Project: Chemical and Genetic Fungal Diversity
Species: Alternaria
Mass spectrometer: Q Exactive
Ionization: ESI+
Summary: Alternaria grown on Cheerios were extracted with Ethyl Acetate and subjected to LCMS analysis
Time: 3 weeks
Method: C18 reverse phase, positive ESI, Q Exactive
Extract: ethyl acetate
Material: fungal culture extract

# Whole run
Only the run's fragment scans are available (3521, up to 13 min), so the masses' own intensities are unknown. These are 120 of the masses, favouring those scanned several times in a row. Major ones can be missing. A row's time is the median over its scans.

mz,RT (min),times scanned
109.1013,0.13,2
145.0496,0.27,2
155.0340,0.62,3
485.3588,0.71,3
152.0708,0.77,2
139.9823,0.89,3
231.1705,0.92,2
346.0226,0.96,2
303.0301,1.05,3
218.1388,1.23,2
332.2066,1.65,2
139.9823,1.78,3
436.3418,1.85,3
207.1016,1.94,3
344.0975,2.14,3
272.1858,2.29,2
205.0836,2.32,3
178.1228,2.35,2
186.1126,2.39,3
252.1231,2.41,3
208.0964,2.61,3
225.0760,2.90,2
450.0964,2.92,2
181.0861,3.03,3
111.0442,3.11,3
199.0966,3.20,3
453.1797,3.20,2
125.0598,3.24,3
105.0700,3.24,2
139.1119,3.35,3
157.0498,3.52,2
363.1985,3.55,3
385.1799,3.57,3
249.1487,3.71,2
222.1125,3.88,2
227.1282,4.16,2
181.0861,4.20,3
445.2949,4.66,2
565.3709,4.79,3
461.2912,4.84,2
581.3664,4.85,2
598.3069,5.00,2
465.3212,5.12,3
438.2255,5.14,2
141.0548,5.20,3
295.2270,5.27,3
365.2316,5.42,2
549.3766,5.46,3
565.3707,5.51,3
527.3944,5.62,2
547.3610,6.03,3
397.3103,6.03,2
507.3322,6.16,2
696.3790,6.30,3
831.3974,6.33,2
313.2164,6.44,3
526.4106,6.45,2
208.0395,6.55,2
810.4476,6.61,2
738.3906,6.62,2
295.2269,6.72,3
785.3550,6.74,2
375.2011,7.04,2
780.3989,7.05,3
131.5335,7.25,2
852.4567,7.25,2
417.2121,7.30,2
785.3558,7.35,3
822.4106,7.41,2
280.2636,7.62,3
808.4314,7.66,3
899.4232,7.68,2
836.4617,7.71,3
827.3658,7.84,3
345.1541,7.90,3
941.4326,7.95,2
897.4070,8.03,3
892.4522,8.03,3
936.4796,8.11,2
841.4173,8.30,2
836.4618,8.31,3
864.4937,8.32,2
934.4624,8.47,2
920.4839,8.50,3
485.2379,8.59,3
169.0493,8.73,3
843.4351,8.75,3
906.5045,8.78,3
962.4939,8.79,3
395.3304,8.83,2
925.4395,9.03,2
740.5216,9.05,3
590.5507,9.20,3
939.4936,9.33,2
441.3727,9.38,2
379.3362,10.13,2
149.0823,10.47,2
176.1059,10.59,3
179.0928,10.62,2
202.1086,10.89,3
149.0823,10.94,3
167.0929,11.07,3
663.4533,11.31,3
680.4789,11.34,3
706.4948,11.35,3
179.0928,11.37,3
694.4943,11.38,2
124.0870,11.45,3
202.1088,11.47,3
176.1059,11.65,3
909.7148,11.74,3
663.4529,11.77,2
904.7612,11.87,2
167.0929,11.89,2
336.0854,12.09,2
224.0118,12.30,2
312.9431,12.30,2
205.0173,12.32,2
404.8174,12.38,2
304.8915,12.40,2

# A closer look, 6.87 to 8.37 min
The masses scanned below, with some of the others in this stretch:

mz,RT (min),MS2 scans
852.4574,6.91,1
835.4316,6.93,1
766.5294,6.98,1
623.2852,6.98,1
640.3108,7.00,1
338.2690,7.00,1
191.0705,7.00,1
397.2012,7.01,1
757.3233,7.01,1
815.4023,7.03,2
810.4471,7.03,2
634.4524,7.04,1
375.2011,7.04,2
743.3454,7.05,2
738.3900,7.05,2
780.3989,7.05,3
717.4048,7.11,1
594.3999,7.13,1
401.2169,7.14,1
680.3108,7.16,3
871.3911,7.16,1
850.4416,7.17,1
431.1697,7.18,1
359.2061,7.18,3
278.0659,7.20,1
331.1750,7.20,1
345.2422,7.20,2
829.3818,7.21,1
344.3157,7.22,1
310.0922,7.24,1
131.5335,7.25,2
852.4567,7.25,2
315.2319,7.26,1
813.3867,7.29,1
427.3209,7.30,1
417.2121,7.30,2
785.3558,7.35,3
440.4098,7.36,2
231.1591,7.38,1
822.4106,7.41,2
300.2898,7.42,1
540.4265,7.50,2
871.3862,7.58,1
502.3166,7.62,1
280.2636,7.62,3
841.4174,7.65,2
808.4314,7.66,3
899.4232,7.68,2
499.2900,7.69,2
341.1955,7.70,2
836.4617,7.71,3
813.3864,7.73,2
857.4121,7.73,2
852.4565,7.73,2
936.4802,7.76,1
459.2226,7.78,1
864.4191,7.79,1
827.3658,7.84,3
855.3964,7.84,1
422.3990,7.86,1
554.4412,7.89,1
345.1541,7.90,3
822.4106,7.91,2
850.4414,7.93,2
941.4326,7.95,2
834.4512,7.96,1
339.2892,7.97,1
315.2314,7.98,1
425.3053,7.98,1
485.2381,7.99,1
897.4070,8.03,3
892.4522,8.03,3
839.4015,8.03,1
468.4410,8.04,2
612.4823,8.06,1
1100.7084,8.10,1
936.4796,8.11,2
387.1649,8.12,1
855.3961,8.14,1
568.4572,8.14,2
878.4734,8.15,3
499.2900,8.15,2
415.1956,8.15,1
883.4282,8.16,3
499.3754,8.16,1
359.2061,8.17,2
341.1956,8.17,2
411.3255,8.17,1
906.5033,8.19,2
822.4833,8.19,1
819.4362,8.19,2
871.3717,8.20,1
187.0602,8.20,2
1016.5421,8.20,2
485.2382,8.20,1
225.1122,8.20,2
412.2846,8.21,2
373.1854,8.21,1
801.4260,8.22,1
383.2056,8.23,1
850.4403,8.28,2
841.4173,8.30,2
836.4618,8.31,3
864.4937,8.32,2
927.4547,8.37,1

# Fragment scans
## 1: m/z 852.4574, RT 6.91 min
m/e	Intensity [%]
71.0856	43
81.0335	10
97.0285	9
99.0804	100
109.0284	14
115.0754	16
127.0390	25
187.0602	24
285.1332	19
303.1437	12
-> Ion formula probably C40H70NO18+. Another ion of the same compound would help confirm this. Confidence 0.54.
Assigned peaks:
  303.1437 C14H23O7+
  285.1332 C14H21O6+
  187.0602 C8H11O5+
  127.0390 C6H7O3+
  115.0754 C6H11O2+
  109.0284 C6H5O2+
  99.0804 C6H11O+
  97.0285 C5H5O2+
  81.0335 C5H5O+
  71.0856 C5H11+

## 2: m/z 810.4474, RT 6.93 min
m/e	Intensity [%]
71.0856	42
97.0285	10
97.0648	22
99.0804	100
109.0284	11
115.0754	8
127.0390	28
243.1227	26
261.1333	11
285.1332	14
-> Likely formula C38H64O17 ([M+NH4]+, ion C38H68NO17+). Confidence 0.81. Likely class: Saccharolipids.
Assigned peaks:
  285.1332 C14H21O6+
  261.1333 C12H21O6+
  243.1227 C12H19O5+
  127.0390 C6H7O3+
  115.0754 C6H11O2+
  109.0284 C6H5O2+
  99.0804 C6H11O+
  97.0648 C6H9O+
  97.0285 C5H5O2+
  71.0856 C5H11+

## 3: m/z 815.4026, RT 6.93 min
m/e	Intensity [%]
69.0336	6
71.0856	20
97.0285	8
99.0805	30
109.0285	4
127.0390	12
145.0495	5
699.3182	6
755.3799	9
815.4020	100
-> Appears at about the same time as scan 2, and together they fit one molecule, C38H64O17, as [M+NH4]+ there and [M+Na]+ here. So this ion is probably C38H64NaO17+.
Assigned peaks:
  815.4020 C38H64NaO17+ (precursor)
  699.3182 C32H52NaO15+ (C6H12O2 lost)
  145.0495 C6H9O4+
  127.0390 C6H7O3+
  109.0285 C6H5O2+
  99.0805 C6H11O+
  97.0285 C5H5O2+
  71.0856 C5H11+
  69.0336 C4H5O+

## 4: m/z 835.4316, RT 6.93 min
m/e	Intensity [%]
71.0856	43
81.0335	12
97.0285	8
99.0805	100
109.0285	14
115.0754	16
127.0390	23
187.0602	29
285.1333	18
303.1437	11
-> Ion formula probably C40H67O18+. Confidence 0.75.
Assigned peaks:
  303.1437 C14H23O7+
  285.1333 C14H21O6+
  187.0602 C8H11O5+
  127.0390 C6H7O3+
  115.0754 C6H11O2+
  109.0285 C6H5O2+
  99.0805 C6H11O+
  97.0285 C5H5O2+
  81.0335 C5H5O+
  71.0856 C5H11+

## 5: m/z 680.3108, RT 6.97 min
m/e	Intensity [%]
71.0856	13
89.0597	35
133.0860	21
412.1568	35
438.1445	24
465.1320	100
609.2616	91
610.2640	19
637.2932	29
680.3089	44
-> By mass alone: 133.0860 C6H13O3+, 89.0597 C4H9O2+, 71.0856 C5H11+. Possible markers: 133.0860 (polyethylene glycol unit), 89.0597 (polyethylene glycol unit). Formula: undetermined. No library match.

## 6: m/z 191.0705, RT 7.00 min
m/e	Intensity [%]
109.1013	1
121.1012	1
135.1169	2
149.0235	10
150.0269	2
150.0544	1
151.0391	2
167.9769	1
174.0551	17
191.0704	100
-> Ion formula probably C11H11O3+. This scan alone may not settle the call.

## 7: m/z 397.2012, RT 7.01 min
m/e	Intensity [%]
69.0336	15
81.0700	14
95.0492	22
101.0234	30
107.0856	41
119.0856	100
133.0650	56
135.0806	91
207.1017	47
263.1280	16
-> Ion formula probably C24H29O5+. Confidence 0.74.
Assigned peaks:
  263.1280 C15H19O4+ (C9H10O lost)
  207.1017 C12H15O3+ (C12H14O2 lost)
  135.0806 C9H11O+
  133.0650 C9H9O+
  119.0856 C9H11+
  107.0856 C8H11+
  101.0234 C4H5O3+
  95.0492 C6H7O+
  81.0700 C6H9+
  69.0336 C4H5O+

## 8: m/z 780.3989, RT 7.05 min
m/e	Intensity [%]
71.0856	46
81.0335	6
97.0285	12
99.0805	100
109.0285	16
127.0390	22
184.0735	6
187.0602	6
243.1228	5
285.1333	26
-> Ion formula probably C36H62NO17+. Confidence 0.56.
Assigned peaks:
  285.1333 C14H21O6+
  243.1228 C12H19O5+
  187.0602 C8H11O5+
  127.0390 C6H7O3+
  109.0285 C6H5O2+
  99.0805 C6H11O+
  97.0285 C5H5O2+
  81.0335 C5H5O+
  71.0856 C5H11+

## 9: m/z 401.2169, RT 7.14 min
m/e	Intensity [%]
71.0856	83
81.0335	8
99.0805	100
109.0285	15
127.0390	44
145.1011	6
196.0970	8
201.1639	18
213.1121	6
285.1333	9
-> Likely formula C20H32O8 ([M+H]+, ion C20H33O8+). Confidence 0.74.
Assigned peaks:
  285.1333 C14H21O6+ (C6H12O2 lost)
  213.1121 C11H17O4+ (C9H16O4 lost)
  201.1639 C15H21+
  145.1011 C11H13+
  127.0390 C6H7O3+
  109.0285 C6H5O2+
  99.0805 C6H11O+
  81.0335 C5H5O+
  71.0856 C5H11+

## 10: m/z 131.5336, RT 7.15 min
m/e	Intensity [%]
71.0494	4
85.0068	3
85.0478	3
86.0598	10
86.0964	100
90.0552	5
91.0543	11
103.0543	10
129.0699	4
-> Formula: undetermined. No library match.

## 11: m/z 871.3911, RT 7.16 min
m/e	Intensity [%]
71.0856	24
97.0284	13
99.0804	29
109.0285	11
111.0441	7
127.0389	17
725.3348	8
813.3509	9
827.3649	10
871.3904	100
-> Precursor loses C6H10O4 to 725.3348. By mass alone: 127.0389 C6H7O3+, 111.0441 C6H7O2+, 109.0285 C6H5O2+, 99.0804 C6H11O+, 97.0284 C5H5O2+, 71.0856 C5H11+. Formula: undetermined. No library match.

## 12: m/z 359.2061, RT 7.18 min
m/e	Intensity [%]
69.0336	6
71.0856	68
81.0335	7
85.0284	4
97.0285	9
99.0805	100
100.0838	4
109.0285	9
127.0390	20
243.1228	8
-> Composition C18H31O7+; not identified further. This scan alone may not settle the call. Confidence 0.94.
Assigned peaks:
  243.1228 C12H19O5+ (C6H12O2 lost)
  127.0390 C6H7O3+
  109.0285 C6H5O2+
  99.0805 C6H11O+
  97.0285 C5H5O2+
  85.0284 C4H5O2+
  81.0335 C5H5O+
  71.0856 C5H11+
  69.0336 C4H5O+

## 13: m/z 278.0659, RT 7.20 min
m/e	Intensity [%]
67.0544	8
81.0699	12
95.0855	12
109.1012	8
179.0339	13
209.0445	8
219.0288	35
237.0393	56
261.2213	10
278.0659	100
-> Ion formula probably C13H12NO6+. Confidence 0.65.
Assigned peaks:
  278.0659 C13H12NO6+ (precursor)
  237.0393 C11H9O6+ (C2H3N lost)
  219.0288 C11H7O5+ (C2H5NO lost)
  209.0445 C10H9O5+ (C3H3NO lost)
  179.0339 C9H7O4+ (C4H5NO2 lost)
  67.0544 C5H7+

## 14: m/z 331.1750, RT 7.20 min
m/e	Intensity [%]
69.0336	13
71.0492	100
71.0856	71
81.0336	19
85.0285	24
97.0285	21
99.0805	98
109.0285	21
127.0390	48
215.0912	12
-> Composition C16H27O7+; not identified further. Confidence 0.99.
Assigned peaks:
  215.0912 C10H15O5+ (C6H12O2 lost)
  127.0390 C6H7O3+
  109.0285 C6H5O2+
  99.0805 C6H11O+
  97.0285 C5H5O2+
  85.0285 C4H5O2+
  81.0336 C5H5O+
  71.0856 C5H11+
  71.0492 C4H7O+
  69.0336 C4H5O+

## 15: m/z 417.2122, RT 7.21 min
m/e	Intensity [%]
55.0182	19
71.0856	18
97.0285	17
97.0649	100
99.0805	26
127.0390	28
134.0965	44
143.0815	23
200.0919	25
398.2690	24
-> Ion formula probably C20H33O9+. Confidence 0.81.
Assigned peaks:
  127.0390 C6H7O3+
  99.0805 C6H11O+
  97.0649 C6H9O+
  97.0285 C5H5O2+
  71.0856 C5H11+
  55.0182 C3H3O+

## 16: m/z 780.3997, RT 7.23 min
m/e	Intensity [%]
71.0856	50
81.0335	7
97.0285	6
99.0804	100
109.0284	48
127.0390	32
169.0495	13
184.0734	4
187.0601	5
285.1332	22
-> Ion formula probably C36H62NO17+. Confidence 0.56.
Assigned peaks:
  285.1332 C14H21O6+
  187.0601 C8H11O5+
  169.0495 C8H9O4+
  127.0390 C6H7O3+
  109.0284 C6H5O2+
  99.0804 C6H11O+
  97.0285 C5H5O2+
  81.0335 C5H5O+
  71.0856 C5H11+

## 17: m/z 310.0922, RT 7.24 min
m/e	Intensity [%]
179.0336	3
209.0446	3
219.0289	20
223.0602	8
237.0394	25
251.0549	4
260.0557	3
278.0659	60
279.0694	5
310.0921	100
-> Formula only (level 4): C14H15NO7, [M+H]+.
Assigned peaks:
  310.0921 C14H16NO7+ (precursor)
  278.0659 C13H12NO6+ (CH4O lost)
  260.0557 C13H10NO5+
  251.0549 C12H11O6+ (C2H5NO lost)
  237.0394 C11H9O6+ (C3H7NO lost)
  223.0602 C11H11O5+ (C3H5NO2 lost)
  219.0289 C11H7O5+ (C3H9NO2 lost)
  209.0446 C10H9O5+ (C4H7NO2 lost)
  179.0336 C9H7O4+ (C5H9NO3 lost)

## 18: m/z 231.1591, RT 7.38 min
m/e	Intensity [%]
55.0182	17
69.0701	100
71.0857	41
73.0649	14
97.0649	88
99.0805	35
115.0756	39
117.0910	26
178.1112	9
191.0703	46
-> Likely formula C12H22O4 ([M+H]+, ion C12H23O4+). Confidence 0.99.
Assigned peaks:
  117.0910 C6H13O2+ (C6H10O2 lost)
  115.0756 C6H11O2+ (C6H12O2 lost)
  99.0805 C6H11O+ (C6H12O3 lost)
  97.0649 C6H9O+ (C6H14O3 lost)
  73.0649 C4H9O+ (C8H14O3 lost)
  71.0857 C5H11+ (C7H12O4 lost)
  69.0701 C5H9+ (C7H14O4 lost)
  55.0182 C3H3O+ (C9H20O3 lost)
Candidates for C12H22O4 [M+H]+, with the chance of each:
  0.28 3-hexanoyloxyhexanoic acid, CCCCCC(=O)OC(CCC)CC(=O)O
  0.04 5-hexanoyloxyhexanoic acid, CCCCCC(=O)OC(C)CCCC(=O)O
  0.03 6-hexanoyloxyhexanoic acid, CCCCCC(=O)OCCCCCC(=O)O (in silico)
  0.65 none of these

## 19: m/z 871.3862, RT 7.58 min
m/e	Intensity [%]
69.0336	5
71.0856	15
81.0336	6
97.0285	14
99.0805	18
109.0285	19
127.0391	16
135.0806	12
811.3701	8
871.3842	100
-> By mass alone: 135.0806 C9H11O+, 127.0391 C6H7O3+, 109.0285 C6H5O2+, 99.0805 C6H11O+, 97.0285 C5H5O2+, 81.0336 C5H5O+, 71.0856 C5H11+, 69.0336 C4H5O+. Formula: undetermined. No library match.

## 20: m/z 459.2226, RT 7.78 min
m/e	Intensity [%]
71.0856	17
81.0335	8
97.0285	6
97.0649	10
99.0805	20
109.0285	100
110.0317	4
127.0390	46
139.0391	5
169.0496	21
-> Composition C22H35O10+; not identified further. Confidence 0.98.
Assigned peaks:
  169.0496 C8H9O4+
  139.0391 C7H7O3+
  127.0390 C6H7O3+
  109.0285 C6H5O2+
  99.0805 C6H11O+
  97.0649 C6H9O+
  97.0285 C5H5O2+
  81.0335 C5H5O+
  71.0856 C5H11+

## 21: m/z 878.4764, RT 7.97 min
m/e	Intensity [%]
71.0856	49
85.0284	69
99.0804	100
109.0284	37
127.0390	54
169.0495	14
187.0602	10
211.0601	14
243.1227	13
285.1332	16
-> Likely formula C42H68O18 ([M+NH4]+, ion C42H72NO18+). Confidence 0.93.
Assigned peaks:
  285.1332 C14H21O6+
  243.1227 C12H19O5+
  211.0601 C10H11O5+
  187.0602 C8H11O5+
  169.0495 C8H9O4+
  127.0390 C6H7O3+
  109.0284 C6H5O2+
  99.0804 C6H11O+
  85.0284 C4H5O2+
  71.0856 C5H11+

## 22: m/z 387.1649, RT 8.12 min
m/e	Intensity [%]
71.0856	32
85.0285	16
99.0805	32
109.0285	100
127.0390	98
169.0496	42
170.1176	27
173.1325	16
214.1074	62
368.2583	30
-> Ion formula probably C18H27O9+. Confidence 0.63.
Assigned peaks:
  173.1325 C13H17+
  169.0496 C8H9O4+
  127.0390 C6H7O3+
  109.0285 C6H5O2+
  99.0805 C6H11O+
  85.0285 C4H5O2+
  71.0856 C5H11+

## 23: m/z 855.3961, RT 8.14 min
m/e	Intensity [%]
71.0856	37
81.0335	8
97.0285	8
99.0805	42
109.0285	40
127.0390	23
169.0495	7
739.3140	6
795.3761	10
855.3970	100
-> Precursor loses C2H4O2 to 795.3761. By mass alone: 169.0495 C8H9O4+, 127.0390 C6H7O3+, 109.0285 C6H5O2+, 99.0805 C6H11O+, 97.0285 C5H5O2+, 81.0335 C5H5O+, 71.0856 C5H11+. Formula: undetermined. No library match.

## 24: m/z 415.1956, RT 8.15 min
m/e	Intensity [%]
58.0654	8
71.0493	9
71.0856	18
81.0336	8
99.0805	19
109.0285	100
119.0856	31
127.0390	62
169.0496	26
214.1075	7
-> By mass alone: 169.0496 C8H9O4+, 127.0390 C6H7O3+, 119.0856 C9H11+, 109.0285 C6H5O2+, 99.0805 C6H11O+, 81.0336 C5H5O+, 71.0856 C5H11+, 71.0493 C4H7O+, 58.0654 C3H8N+. Formula: undetermined. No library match.

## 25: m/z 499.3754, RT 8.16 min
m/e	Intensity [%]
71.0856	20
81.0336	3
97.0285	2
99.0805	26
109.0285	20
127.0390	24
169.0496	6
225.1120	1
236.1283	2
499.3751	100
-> Ion formula probably C30H52NaO4+. This scan alone may not settle the call. Confidence 0.68.
Assigned peaks:
  499.3751 C30H52NaO4+ (precursor)
  225.1120 C12H17O4+
  169.0496 C8H9O4+
  127.0390 C6H7O3+
  109.0285 C6H5O2+
  99.0805 C6H11O+
  97.0285 C5H5O2+
  81.0336 C5H5O+
  71.0856 C5H11+

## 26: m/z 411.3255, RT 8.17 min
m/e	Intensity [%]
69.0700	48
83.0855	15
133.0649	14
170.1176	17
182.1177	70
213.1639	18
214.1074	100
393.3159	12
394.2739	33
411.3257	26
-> Composition C28H43O2+; not identified further. This scan alone may not settle the call. Some main peaks are unassigned, so the spectrum may be mixed.

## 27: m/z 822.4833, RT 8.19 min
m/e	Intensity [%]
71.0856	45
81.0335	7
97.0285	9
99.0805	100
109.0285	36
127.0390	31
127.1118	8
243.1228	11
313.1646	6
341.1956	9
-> By mass alone: 127.1118 C8H15O+, 127.0390 C6H7O3+, 109.0285 C6H5O2+, 99.0805 C6H11O+, 97.0285 C5H5O2+, 81.0335 C5H5O+, 71.0856 C5H11+. Formula: undetermined. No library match.

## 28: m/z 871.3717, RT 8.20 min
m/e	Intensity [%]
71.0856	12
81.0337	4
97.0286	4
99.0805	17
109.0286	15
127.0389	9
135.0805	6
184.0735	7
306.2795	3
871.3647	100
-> By mass alone: 135.0805 C9H11O+, 127.0389 C6H7O3+, 109.0286 C6H5O2+, 99.0805 C6H11O+, 97.0286 C5H5O2+, 81.0337 C5H5O+, 71.0856 C5H11+. Formula: undetermined. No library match.

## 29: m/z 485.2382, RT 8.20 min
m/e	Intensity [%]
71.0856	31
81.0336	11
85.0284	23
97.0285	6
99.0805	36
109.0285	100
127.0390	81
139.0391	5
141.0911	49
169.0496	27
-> Ion formula probably C24H37O10+. Confidence 0.83.
Assigned peaks:
  169.0496 C8H9O4+
  141.0911 C8H13O2+
  139.0391 C7H7O3+
  127.0390 C6H7O3+
  109.0285 C6H5O2+
  99.0805 C6H11O+
  97.0285 C5H5O2+
  85.0284 C4H5O2+
  81.0336 C5H5O+
  71.0856 C5H11+

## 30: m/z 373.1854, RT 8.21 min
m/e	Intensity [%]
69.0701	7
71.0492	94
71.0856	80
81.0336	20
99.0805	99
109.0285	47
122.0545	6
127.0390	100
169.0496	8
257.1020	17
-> Ion formula probably C18H29O8+. Confidence 0.59.
Assigned peaks:
  257.1020 C12H17O6+ (C6H12O2 lost)
  169.0496 C8H9O4+
  127.0390 C6H7O3+
  109.0285 C6H5O2+
  99.0805 C6H11O+
  81.0336 C5H5O+
  71.0856 C5H11+
  71.0492 C4H7O+
  69.0701 C5H9+

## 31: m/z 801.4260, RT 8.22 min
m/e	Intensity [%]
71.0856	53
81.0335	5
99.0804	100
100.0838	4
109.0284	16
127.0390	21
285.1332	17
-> Ion formula probably C40H65O16+. Confidence 0.51.
Assigned peaks:
  285.1332 C14H21O6+
  127.0390 C6H7O3+
  109.0284 C6H5O2+
  99.0804 C6H11O+
  81.0335 C5H5O+
  71.0856 C5H11+

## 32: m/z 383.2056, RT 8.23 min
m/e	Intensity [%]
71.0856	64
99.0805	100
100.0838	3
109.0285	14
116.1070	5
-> By mass alone: 116.1070 C6H14NO+, 109.0285 C6H5O2+, 99.0805 C6H11O+, 71.0856 C5H11+. Formula candidates: C20H31O7+ 0.30. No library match.

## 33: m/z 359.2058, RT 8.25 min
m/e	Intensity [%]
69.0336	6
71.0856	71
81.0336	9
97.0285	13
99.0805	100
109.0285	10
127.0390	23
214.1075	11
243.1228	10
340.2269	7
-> Composition C18H31O7+; not identified further. This scan alone may not settle the call. Confidence 0.91.
Assigned peaks:
  243.1228 C12H19O5+ (C6H12O2 lost)
  127.0390 C6H7O3+
  109.0285 C6H5O2+
  99.0805 C6H11O+
  97.0285 C5H5O2+
  81.0336 C5H5O+
  71.0856 C5H11+
  69.0336 C4H5O+

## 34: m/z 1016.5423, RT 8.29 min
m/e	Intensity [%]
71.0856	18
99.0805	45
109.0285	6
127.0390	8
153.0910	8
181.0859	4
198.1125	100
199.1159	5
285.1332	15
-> By mass alone: 127.0390 C6H7O3+, 109.0285 C6H5O2+, 99.0805 C6H11O+, 71.0856 C5H11+. Formula: undetermined. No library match.

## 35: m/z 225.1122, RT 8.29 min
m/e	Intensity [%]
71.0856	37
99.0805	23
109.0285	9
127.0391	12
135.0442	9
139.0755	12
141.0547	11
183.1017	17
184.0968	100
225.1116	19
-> Likely formula C12H16O4 ([M+H]+, ion C12H17O4+). Confidence 0.88.
Assigned peaks:
  225.1116 C12H17O4+ (precursor)
  183.1017 C10H15O3+ (C2H2O lost)
  141.0547 C7H9O3+ (C5H8O lost)
  139.0755 C8H11O2+ (C4H6O2 lost)
  135.0442 C8H7O2+ (C4H10O2 lost)
  127.0391 C6H7O3+ (C6H10O lost)
  109.0285 C6H5O2+ (C6H12O2 lost)
  99.0805 C6H11O+ (C6H6O3 lost)
  71.0856 C5H11+ (C7H6O4 lost)

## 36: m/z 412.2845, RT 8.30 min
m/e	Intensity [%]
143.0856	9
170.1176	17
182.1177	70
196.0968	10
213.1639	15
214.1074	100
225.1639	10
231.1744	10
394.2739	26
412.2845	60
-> Composition C26H38NO3+; not identified further. Confidence 0.99. Likely class: Prenol lipids.
Assigned peaks:
  412.2845 C26H38NO3+ (precursor)
  394.2739 C26H36NO2+ (H2O lost)
  231.1744 C16H23O+ (C10H15NO2 lost)
  225.1639 C17H21+ (C9H17NO3 lost)
  213.1639 C16H21+ (C10H17NO3 lost)
  196.0968 C10H14NO3+
  182.1177 C10H16NO2+
  170.1176 C9H16NO2+
  143.0856 C11H11+

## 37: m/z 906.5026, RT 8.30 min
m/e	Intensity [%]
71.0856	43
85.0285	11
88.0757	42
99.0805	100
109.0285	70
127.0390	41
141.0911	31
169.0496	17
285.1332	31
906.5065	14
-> Ion formula probably C44H76NO18+. Confidence 0.56.
Assigned peaks:
  906.5065 C44H76NO18+ (precursor)
  285.1332 C14H21O6+
  169.0496 C8H9O4+
  141.0911 C8H13O2+
  127.0390 C6H7O3+
  109.0285 C6H5O2+
  99.0805 C6H11O+
  85.0285 C4H5O2+
  71.0856 C5H11+

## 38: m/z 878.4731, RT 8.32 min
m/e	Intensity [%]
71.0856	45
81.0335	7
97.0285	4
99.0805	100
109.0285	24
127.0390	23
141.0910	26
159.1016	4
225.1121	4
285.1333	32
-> Ion formula probably C42H72NO18+. Confidence 0.57.
Assigned peaks:
  285.1333 C14H21O6+
  225.1121 C12H17O4+
  159.1016 C8H15O3+
  141.0910 C8H13O2+
  127.0390 C6H7O3+
  109.0285 C6H5O2+
  99.0805 C6H11O+
  81.0335 C5H5O+
  71.0856 C5H11+

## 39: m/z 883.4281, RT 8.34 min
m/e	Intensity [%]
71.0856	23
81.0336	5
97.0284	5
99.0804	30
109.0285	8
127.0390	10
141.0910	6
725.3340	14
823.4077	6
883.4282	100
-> Ion formula probably C42H68NaO18+. This scan alone may not settle the call. Confidence 0.66.
Assigned peaks:
  883.4282 C42H68NaO18+ (precursor)
  823.4077 C40H64NaO16+ (C2H4O2 lost)
  725.3340 C34H54NaO15+ (C8H14O3 lost)
  141.0910 C8H13O2+
  127.0390 C6H7O3+
  109.0285 C6H5O2+
  99.0804 C6H11O+
  97.0284 C5H5O2+
  81.0336 C5H5O+
  71.0856 C5H11+

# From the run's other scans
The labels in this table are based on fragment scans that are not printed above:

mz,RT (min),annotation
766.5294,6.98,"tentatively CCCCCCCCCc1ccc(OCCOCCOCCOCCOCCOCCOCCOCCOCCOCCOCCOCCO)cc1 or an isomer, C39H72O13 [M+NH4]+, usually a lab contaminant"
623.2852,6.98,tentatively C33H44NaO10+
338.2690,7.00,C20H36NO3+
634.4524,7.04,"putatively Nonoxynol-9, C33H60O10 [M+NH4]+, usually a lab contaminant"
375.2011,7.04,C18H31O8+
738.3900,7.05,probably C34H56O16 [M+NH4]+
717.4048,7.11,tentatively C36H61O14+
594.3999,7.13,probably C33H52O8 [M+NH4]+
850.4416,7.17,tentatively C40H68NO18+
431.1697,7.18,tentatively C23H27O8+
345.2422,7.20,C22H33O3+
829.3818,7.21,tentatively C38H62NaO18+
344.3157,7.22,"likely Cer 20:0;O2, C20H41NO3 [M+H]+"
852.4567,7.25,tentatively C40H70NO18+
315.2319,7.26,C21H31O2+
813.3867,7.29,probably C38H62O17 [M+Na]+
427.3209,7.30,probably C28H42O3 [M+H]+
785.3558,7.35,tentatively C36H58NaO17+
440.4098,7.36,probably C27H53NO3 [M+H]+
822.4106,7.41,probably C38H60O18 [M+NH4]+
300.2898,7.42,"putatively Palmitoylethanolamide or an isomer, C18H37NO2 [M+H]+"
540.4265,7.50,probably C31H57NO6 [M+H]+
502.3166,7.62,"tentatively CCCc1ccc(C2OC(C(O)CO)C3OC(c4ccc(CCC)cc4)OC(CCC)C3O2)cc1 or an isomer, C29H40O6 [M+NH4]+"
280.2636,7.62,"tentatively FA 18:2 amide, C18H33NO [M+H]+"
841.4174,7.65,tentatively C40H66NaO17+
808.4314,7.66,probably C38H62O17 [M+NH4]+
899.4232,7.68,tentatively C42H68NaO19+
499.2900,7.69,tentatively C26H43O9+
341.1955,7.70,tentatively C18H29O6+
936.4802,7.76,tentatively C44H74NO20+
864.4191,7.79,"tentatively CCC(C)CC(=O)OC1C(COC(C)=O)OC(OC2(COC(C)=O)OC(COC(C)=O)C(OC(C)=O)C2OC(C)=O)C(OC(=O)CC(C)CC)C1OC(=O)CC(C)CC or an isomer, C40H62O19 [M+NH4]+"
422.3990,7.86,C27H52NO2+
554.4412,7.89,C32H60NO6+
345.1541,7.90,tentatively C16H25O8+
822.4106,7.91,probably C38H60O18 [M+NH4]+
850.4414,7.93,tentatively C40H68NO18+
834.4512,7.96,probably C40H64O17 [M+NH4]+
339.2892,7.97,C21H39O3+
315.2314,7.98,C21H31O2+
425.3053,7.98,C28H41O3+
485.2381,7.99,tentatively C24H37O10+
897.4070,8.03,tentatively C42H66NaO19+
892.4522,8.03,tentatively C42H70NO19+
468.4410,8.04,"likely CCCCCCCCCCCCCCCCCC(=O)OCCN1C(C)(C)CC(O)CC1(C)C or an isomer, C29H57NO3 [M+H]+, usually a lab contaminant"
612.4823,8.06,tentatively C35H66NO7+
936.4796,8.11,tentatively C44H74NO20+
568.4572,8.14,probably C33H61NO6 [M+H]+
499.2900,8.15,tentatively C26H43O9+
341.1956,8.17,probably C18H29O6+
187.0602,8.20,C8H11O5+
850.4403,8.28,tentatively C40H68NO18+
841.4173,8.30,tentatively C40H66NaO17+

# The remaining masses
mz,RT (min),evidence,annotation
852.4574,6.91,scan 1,tentatively C40H70NO18+
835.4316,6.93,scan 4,tentatively C40H67O18+
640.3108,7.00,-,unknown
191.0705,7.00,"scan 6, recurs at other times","tentatively C11H11O3+ (perhaps background, or a peak's tail)"
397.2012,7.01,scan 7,tentatively C24H29O5+
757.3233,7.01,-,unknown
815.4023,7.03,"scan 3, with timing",probably [M+Na]+ of the molecule that gives 810.4471 (C38H64O17)
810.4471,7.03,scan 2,probably C38H64O17 [M+NH4]+
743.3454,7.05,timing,probably [M+Na]+ of the molecule that gives 738.3900 (C34H56O16)
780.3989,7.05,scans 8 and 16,tentatively C36H62NO17+
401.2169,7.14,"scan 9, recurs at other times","probably C20H32O8 [M+H]+ (perhaps background, or a peak's tail)"
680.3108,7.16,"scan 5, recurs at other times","unknown (perhaps background, or a peak's tail)"
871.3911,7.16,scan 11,unknown
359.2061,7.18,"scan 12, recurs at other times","probably C18H31O7+ (perhaps background, or a peak's tail)"
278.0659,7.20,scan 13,tentatively C13H12NO6+
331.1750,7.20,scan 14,C16H27O7+
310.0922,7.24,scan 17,probably C14H15NO7 [M+H]+
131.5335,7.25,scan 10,unknown
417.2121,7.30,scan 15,tentatively C20H33O9+
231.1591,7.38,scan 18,probably C12H22O4 [M+H]+
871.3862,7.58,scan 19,unknown
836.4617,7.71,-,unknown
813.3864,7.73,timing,probably [M+Na]+ of the molecule that gives 808.4314 (C38H62O17)
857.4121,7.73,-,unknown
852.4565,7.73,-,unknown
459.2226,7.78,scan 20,C22H35O10+
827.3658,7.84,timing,probably [M+Na]+ of the molecule that gives 822.4106 (C38H60O18)
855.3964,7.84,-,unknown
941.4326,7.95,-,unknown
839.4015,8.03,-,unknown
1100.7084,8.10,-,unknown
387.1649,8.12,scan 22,tentatively C18H27O9+
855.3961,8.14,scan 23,unknown
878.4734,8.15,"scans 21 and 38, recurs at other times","probably C42H68O18 [M+NH4]+ (perhaps background, or a peak's tail)"
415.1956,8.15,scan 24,unknown
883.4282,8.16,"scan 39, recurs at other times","tentatively C42H68NaO18+ (perhaps background, or a peak's tail)"
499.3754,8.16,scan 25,tentatively C30H52NaO4+
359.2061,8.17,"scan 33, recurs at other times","probably C18H31O7+ (perhaps background, or a peak's tail)"
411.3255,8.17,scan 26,probably C28H43O2+ (the spectrum may be mixed)
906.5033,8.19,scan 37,tentatively C44H76NO18+
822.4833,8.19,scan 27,unknown
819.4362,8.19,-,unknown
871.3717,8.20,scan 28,unknown
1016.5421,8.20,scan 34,unknown
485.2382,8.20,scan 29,tentatively C24H37O10+
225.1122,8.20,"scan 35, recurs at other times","probably C12H16O4 [M+H]+ (perhaps background, or a peak's tail)"
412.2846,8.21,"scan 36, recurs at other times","C26H38NO3+ (perhaps background, or a peak's tail)"
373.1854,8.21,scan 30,tentatively C18H29O8+
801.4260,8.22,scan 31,tentatively C40H65O16+
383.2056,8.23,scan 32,unknown
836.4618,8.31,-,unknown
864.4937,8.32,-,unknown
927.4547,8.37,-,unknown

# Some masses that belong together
- At 7.03 min, 2 masses probably come from one molecule, C38H64O17: 810.4471 [M+NH4]+ and 815.4023 [M+Na]+.
- At 7.05 min, 2 masses probably come from one molecule, C34H56O16: 738.3900 [M+NH4]+ and 743.3454 [M+Na]+.
- At 7.66 min, 2 masses probably come from one molecule, C38H62O17: 808.4314 [M+NH4]+ and 813.3864 [M+Na]+.
- At 7.91 min, 2 masses probably come from one molecule, C38H60O18: 822.4106 [M+NH4]+ and 827.3658 [M+Na]+.